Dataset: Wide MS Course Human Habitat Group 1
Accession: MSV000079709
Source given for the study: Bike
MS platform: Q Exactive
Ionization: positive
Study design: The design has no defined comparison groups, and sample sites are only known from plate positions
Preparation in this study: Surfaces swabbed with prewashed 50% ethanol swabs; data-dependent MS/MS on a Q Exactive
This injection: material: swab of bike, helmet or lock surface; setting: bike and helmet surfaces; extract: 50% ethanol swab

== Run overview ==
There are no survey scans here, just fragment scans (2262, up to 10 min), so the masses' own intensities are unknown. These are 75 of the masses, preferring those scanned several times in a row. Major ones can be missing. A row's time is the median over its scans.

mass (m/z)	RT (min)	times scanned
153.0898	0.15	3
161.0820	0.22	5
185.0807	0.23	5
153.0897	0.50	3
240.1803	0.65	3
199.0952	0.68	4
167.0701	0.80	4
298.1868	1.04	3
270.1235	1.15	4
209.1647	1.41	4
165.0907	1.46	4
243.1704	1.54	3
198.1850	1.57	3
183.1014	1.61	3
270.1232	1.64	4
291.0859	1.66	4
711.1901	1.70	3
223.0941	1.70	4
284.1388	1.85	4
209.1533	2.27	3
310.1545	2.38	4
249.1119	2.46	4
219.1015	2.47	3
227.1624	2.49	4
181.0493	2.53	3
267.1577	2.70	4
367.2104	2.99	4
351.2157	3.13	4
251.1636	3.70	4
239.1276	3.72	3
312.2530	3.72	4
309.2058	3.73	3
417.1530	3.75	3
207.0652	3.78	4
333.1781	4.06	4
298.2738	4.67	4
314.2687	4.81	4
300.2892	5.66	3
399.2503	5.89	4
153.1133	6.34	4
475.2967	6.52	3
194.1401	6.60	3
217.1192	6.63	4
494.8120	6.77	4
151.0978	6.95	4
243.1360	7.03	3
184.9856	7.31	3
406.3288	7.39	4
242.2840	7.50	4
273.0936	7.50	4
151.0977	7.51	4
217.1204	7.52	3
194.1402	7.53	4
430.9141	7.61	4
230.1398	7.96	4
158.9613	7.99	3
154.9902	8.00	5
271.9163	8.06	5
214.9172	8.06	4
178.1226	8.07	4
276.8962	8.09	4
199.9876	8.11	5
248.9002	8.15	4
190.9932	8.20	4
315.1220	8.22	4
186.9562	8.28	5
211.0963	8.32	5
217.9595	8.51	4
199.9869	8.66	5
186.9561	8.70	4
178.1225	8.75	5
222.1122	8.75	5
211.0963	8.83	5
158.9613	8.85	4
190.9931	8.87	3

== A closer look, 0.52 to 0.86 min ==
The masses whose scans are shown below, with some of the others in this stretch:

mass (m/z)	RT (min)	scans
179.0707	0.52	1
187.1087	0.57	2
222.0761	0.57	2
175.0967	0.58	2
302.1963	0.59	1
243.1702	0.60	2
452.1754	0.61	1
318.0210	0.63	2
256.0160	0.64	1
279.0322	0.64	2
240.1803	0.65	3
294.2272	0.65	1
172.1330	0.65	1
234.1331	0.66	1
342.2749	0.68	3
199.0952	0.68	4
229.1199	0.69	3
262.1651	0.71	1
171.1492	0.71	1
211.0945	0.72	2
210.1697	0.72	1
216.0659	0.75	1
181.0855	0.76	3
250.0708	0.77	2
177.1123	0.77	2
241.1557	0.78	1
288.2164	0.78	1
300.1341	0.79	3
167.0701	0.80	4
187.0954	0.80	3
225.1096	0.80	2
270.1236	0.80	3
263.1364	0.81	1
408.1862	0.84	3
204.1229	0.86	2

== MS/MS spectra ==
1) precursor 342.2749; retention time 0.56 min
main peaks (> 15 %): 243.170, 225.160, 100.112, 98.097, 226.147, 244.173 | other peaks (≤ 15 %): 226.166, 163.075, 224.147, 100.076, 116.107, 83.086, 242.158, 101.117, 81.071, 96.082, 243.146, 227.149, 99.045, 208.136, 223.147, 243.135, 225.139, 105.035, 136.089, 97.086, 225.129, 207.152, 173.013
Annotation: Ion formula probably C18H36N3O3+.
Peak assignments:
m/z 243.170 C12H23N2O3+
m/z 225.160 C12H21N2O2+
m/z 163.075 C10H11O2+
m/z 116.107 C6H14NO+
m/z 100.112 C6H14N+
m/z 100.076 C5H10NO+
m/z 98.097 C6H12N+
m/z 83.086 C6H11+

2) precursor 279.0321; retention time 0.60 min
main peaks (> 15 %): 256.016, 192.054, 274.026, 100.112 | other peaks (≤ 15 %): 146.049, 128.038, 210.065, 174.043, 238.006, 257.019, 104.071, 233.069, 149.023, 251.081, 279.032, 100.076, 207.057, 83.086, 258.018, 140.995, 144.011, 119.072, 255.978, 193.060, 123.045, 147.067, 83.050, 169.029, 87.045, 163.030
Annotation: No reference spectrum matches. No formula scored well.

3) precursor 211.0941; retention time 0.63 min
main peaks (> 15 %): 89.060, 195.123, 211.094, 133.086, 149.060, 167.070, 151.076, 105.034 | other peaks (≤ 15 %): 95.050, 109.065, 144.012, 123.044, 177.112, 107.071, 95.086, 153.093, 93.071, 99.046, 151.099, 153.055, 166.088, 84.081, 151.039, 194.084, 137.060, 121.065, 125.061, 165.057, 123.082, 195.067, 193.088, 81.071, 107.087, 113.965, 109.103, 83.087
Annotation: Ion formula C9H16NaO4+; adduct and structure open. Another ion of the same compound would help confirm this.
Peak assignments:
m/z 211.094 C9H16NaO4+ precursor
m/z 151.076 C9H11O2+
m/z 137.060 C8H9O2+
m/z 133.086 C6H13O3+
m/z 123.044 C7H7O2+
m/z 121.065 C8H9O+
m/z 109.065 C7H9O+
m/z 107.071 C4H11O3+
m/z 105.034 C7H5O+
m/z 95.086 C7H11+
m/z 95.050 C6H7O+
m/z 93.071 C7H9+
m/z 89.060 C4H9O2+

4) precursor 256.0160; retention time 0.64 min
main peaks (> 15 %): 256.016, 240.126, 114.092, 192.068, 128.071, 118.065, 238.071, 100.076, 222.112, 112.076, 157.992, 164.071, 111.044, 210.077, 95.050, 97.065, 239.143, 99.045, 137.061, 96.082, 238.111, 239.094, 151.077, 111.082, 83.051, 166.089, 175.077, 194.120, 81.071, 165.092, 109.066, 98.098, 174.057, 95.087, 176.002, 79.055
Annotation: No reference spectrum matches. No formula scored well.

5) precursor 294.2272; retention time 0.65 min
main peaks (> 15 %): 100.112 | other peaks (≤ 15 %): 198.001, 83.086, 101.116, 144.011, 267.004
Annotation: Ion formula probably C14H32NO5+.
Peak assignments:
m/z 100.112 C6H14N+
m/z 83.086 C6H11+

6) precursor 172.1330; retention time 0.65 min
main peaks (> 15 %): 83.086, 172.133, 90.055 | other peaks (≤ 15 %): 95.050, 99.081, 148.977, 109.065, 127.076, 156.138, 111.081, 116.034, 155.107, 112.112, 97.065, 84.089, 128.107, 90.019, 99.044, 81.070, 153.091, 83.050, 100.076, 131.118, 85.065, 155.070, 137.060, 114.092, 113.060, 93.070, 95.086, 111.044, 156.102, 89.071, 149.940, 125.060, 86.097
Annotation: C9H18NO2+; most likely C9H17NO2 as [M+H]+. No structure assigned.
Peak assignments:
m/z 172.133 C9H18NO2+ precursor
m/z 156.102 C8H14NO2+
m/z 155.107 C9H15O2+
m/z 128.107 C7H14NO+
m/z 127.076 C7H11O2+
m/z 114.092 C6H12NO+
m/z 113.060 C6H9O2+
m/z 112.112 C7H14N+
m/z 111.081 C7H11O+
m/z 109.065 C7H9O+
m/z 100.076 C5H10NO+
m/z 99.081 C6H11O+
m/z 99.044 C5H7O2+
m/z 97.065 C6H9O+
m/z 95.086 C7H11+
m/z 95.050 C6H7O+
m/z 93.070 C7H9+
m/z 90.055 C3H8NO2+
m/z 85.065 C5H9O+
m/z 83.086 C6H11+
m/z 83.050 C5H7O+
m/z 81.070 C6H9+

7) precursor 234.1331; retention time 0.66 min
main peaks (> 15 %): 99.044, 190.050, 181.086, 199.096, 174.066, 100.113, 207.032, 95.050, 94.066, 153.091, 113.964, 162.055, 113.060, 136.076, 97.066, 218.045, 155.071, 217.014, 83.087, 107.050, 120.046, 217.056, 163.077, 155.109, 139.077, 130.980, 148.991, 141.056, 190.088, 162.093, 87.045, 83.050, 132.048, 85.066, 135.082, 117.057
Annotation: Ion formula probably C10H20NO5+.

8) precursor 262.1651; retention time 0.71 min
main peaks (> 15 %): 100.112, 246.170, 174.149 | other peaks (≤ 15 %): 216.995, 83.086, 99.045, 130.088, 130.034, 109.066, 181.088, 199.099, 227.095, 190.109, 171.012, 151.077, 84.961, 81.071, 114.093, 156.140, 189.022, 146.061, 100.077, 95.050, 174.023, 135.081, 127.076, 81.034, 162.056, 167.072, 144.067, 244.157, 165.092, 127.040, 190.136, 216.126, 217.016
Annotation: Ion formula C12H24NO5+; adduct and structure open.
Peak assignments:
m/z 174.149 C9H20NO2+
m/z 100.112 C6H14N+
m/z 99.045 C5H7O2+
m/z 83.086 C6H11+

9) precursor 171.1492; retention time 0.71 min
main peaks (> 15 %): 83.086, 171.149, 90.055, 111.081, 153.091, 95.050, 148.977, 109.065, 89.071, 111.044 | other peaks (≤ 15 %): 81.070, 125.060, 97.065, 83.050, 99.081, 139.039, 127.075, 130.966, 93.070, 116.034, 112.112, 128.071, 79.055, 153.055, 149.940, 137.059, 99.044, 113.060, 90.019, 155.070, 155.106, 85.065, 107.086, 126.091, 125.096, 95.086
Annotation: C9H19N2O+; most likely C9H18N2O as [M+H]+. No structure assigned.

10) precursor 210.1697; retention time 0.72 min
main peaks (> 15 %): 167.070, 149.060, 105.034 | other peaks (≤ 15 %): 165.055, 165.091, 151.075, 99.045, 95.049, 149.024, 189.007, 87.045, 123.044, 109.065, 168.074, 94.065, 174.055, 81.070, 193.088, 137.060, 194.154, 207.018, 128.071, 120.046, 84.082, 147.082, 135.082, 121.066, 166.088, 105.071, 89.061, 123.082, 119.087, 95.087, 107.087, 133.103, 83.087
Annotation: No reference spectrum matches. No formula scored well.

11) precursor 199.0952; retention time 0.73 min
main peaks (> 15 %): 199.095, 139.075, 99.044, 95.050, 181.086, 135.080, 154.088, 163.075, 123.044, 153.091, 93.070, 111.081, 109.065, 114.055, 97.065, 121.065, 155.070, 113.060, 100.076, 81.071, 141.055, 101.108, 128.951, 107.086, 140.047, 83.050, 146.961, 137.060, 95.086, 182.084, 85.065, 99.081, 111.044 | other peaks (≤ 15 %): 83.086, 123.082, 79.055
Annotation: C10H15O4+; most likely C10H14O4 as [M+H]+. No structure assigned.
Peak assignments:
m/z 199.095 C10H15O4+ precursor
m/z 181.086 C10H13O3+
m/z 163.075 C10H11O2+
m/z 155.070 C8H11O3+
m/z 153.091 C9H13O2+
m/z 141.055 C7H9O3+
m/z 140.047 C7H8O3+•
m/z 139.075 C8H11O2+
m/z 137.060 C8H9O2+
m/z 135.080 C9H11O+
m/z 123.044 C7H7O2+
m/z 121.065 C8H9O+
m/z 113.060 C6H9O2+
m/z 111.081 C7H11O+
m/z 111.044 C6H7O2+
m/z 109.065 C7H9O+
m/z 107.086 C8H11+
m/z 99.081 C6H11O+
m/z 99.044 C5H7O2+
m/z 97.065 C6H9O+
m/z 95.086 C7H11+
m/z 95.050 C6H7O+
m/z 93.070 C7H9+
m/z 85.065 C5H9O+
m/z 83.086 C6H11+
m/z 83.050 C5H7O+
m/z 81.071 C6H9+
m/z 79.055 C6H7+

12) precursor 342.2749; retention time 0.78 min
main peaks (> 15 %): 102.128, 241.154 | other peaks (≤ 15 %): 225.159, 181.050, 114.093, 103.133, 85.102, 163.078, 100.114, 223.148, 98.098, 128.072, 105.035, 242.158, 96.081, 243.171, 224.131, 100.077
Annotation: C18H36N3O3+; most likely C18H35N3O3 as [M+H]+. No structure assigned.
Peak assignments:
m/z 241.154 C12H21N2O3+
m/z 225.159 C12H21N2O2+
m/z 102.128 C6H16N+
m/z 85.102 C6H13+
Chance of each structure for C18H35N3O3 [M+H]+:
N'-(6-amino-6-oxohexyl)-N-hexylhexanediamide, CCCCCCNC(=O)CCCCC(=O)NCCCCCC(N)=O: 0.17
other: 0.83

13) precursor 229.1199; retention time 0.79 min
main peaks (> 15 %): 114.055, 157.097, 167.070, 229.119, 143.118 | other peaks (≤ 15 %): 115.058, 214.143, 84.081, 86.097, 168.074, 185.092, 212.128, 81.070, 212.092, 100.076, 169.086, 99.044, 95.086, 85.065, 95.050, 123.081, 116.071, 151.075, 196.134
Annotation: C10H17N2O4+; most likely C10H16N2O4 as [M+H]+. No structure assigned.
Peak assignments:
m/z 229.119 C10H17N2O4+ precursor
m/z 167.070 C9H11O3+
m/z 157.097 C7H13N2O2+
m/z 143.118 C7H15N2O+
m/z 114.055 C5H8NO2+
m/z 86.097 C5H12N+
m/z 84.081 C5H10N+

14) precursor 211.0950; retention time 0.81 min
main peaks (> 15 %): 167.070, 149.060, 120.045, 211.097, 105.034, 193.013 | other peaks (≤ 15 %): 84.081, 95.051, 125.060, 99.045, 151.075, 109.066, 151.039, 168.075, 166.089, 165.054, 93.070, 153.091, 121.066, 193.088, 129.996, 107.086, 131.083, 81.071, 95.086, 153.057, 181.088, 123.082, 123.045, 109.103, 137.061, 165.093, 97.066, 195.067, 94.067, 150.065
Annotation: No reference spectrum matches. No formula scored well. Mass differences fit C2H6O to 165.054, C2H4O2 to 151.075. Low-mass fragments fit 125.060 C7H9O2+, 107.086 C8H11+, 99.045 C5H7O2+, 95.086 C7H11+, 81.071 C6H9+.

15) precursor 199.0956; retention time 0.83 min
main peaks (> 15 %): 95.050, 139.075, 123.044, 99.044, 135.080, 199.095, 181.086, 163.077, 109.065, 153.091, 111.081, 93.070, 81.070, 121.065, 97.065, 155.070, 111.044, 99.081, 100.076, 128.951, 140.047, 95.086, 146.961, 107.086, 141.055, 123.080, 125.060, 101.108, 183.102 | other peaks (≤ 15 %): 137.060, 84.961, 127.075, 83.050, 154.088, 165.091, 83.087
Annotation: C10H15O4+; most likely C10H14O4 as [M+H]+. No structure assigned.
Peak assignments:
m/z 199.095 C10H15O4+ precursor
m/z 181.086 C10H13O3+
m/z 155.070 C8H11O3+
m/z 153.091 C9H13O2+
m/z 141.055 C7H9O3+
m/z 140.047 C7H8O3+•
m/z 139.075 C8H11O2+
m/z 137.060 C8H9O2+
m/z 135.080 C9H11O+
m/z 127.075 C7H11O2+
m/z 125.060 C7H9O2+
m/z 123.080 C8H11O+
m/z 123.044 C7H7O2+
m/z 121.065 C8H9O+
m/z 111.081 C7H11O+
m/z 111.044 C6H7O2+
m/z 109.065 C7H9O+
m/z 107.086 C8H11+
m/z 99.081 C6H11O+
m/z 99.044 C5H7O2+
m/z 97.065 C6H9O+
m/z 95.086 C7H11+
m/z 95.050 C6H7O+
m/z 93.070 C7H9+
m/z 83.050 C5H7O+
m/z 81.070 C6H9+

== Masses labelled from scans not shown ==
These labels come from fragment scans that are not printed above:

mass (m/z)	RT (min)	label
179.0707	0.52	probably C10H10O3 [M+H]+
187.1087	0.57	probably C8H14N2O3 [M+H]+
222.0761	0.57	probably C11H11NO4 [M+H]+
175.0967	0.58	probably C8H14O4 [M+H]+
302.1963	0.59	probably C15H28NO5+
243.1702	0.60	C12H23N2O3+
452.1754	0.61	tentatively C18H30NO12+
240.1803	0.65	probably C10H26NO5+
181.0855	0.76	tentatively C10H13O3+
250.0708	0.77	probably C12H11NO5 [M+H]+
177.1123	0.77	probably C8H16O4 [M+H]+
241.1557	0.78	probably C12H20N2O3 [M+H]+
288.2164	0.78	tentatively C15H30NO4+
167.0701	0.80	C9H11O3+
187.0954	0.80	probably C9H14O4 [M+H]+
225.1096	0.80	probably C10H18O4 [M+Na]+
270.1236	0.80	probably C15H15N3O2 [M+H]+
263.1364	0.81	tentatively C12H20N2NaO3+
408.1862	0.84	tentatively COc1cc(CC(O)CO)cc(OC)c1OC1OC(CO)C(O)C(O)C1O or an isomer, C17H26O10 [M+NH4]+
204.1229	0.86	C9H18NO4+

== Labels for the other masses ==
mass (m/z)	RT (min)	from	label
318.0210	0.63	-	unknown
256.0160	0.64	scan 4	unknown
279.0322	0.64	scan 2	unknown
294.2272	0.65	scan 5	tentatively C14H32NO5+
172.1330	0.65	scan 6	probably C9H17NO2 [M+H]+
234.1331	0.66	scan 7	tentatively C10H20NO5+
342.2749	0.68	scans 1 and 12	probably C18H35N3O3 [M+H]+
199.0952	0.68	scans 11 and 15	probably C10H14O4 [M+H]+
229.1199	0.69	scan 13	probably C10H16N2O4 [M+H]+
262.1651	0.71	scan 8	C12H24NO5+
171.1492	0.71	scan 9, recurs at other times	probably C9H18N2O [M+H]+ (perhaps background, or a peak's tail)
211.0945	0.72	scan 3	probably C9H16NaO4+
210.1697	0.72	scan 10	unknown
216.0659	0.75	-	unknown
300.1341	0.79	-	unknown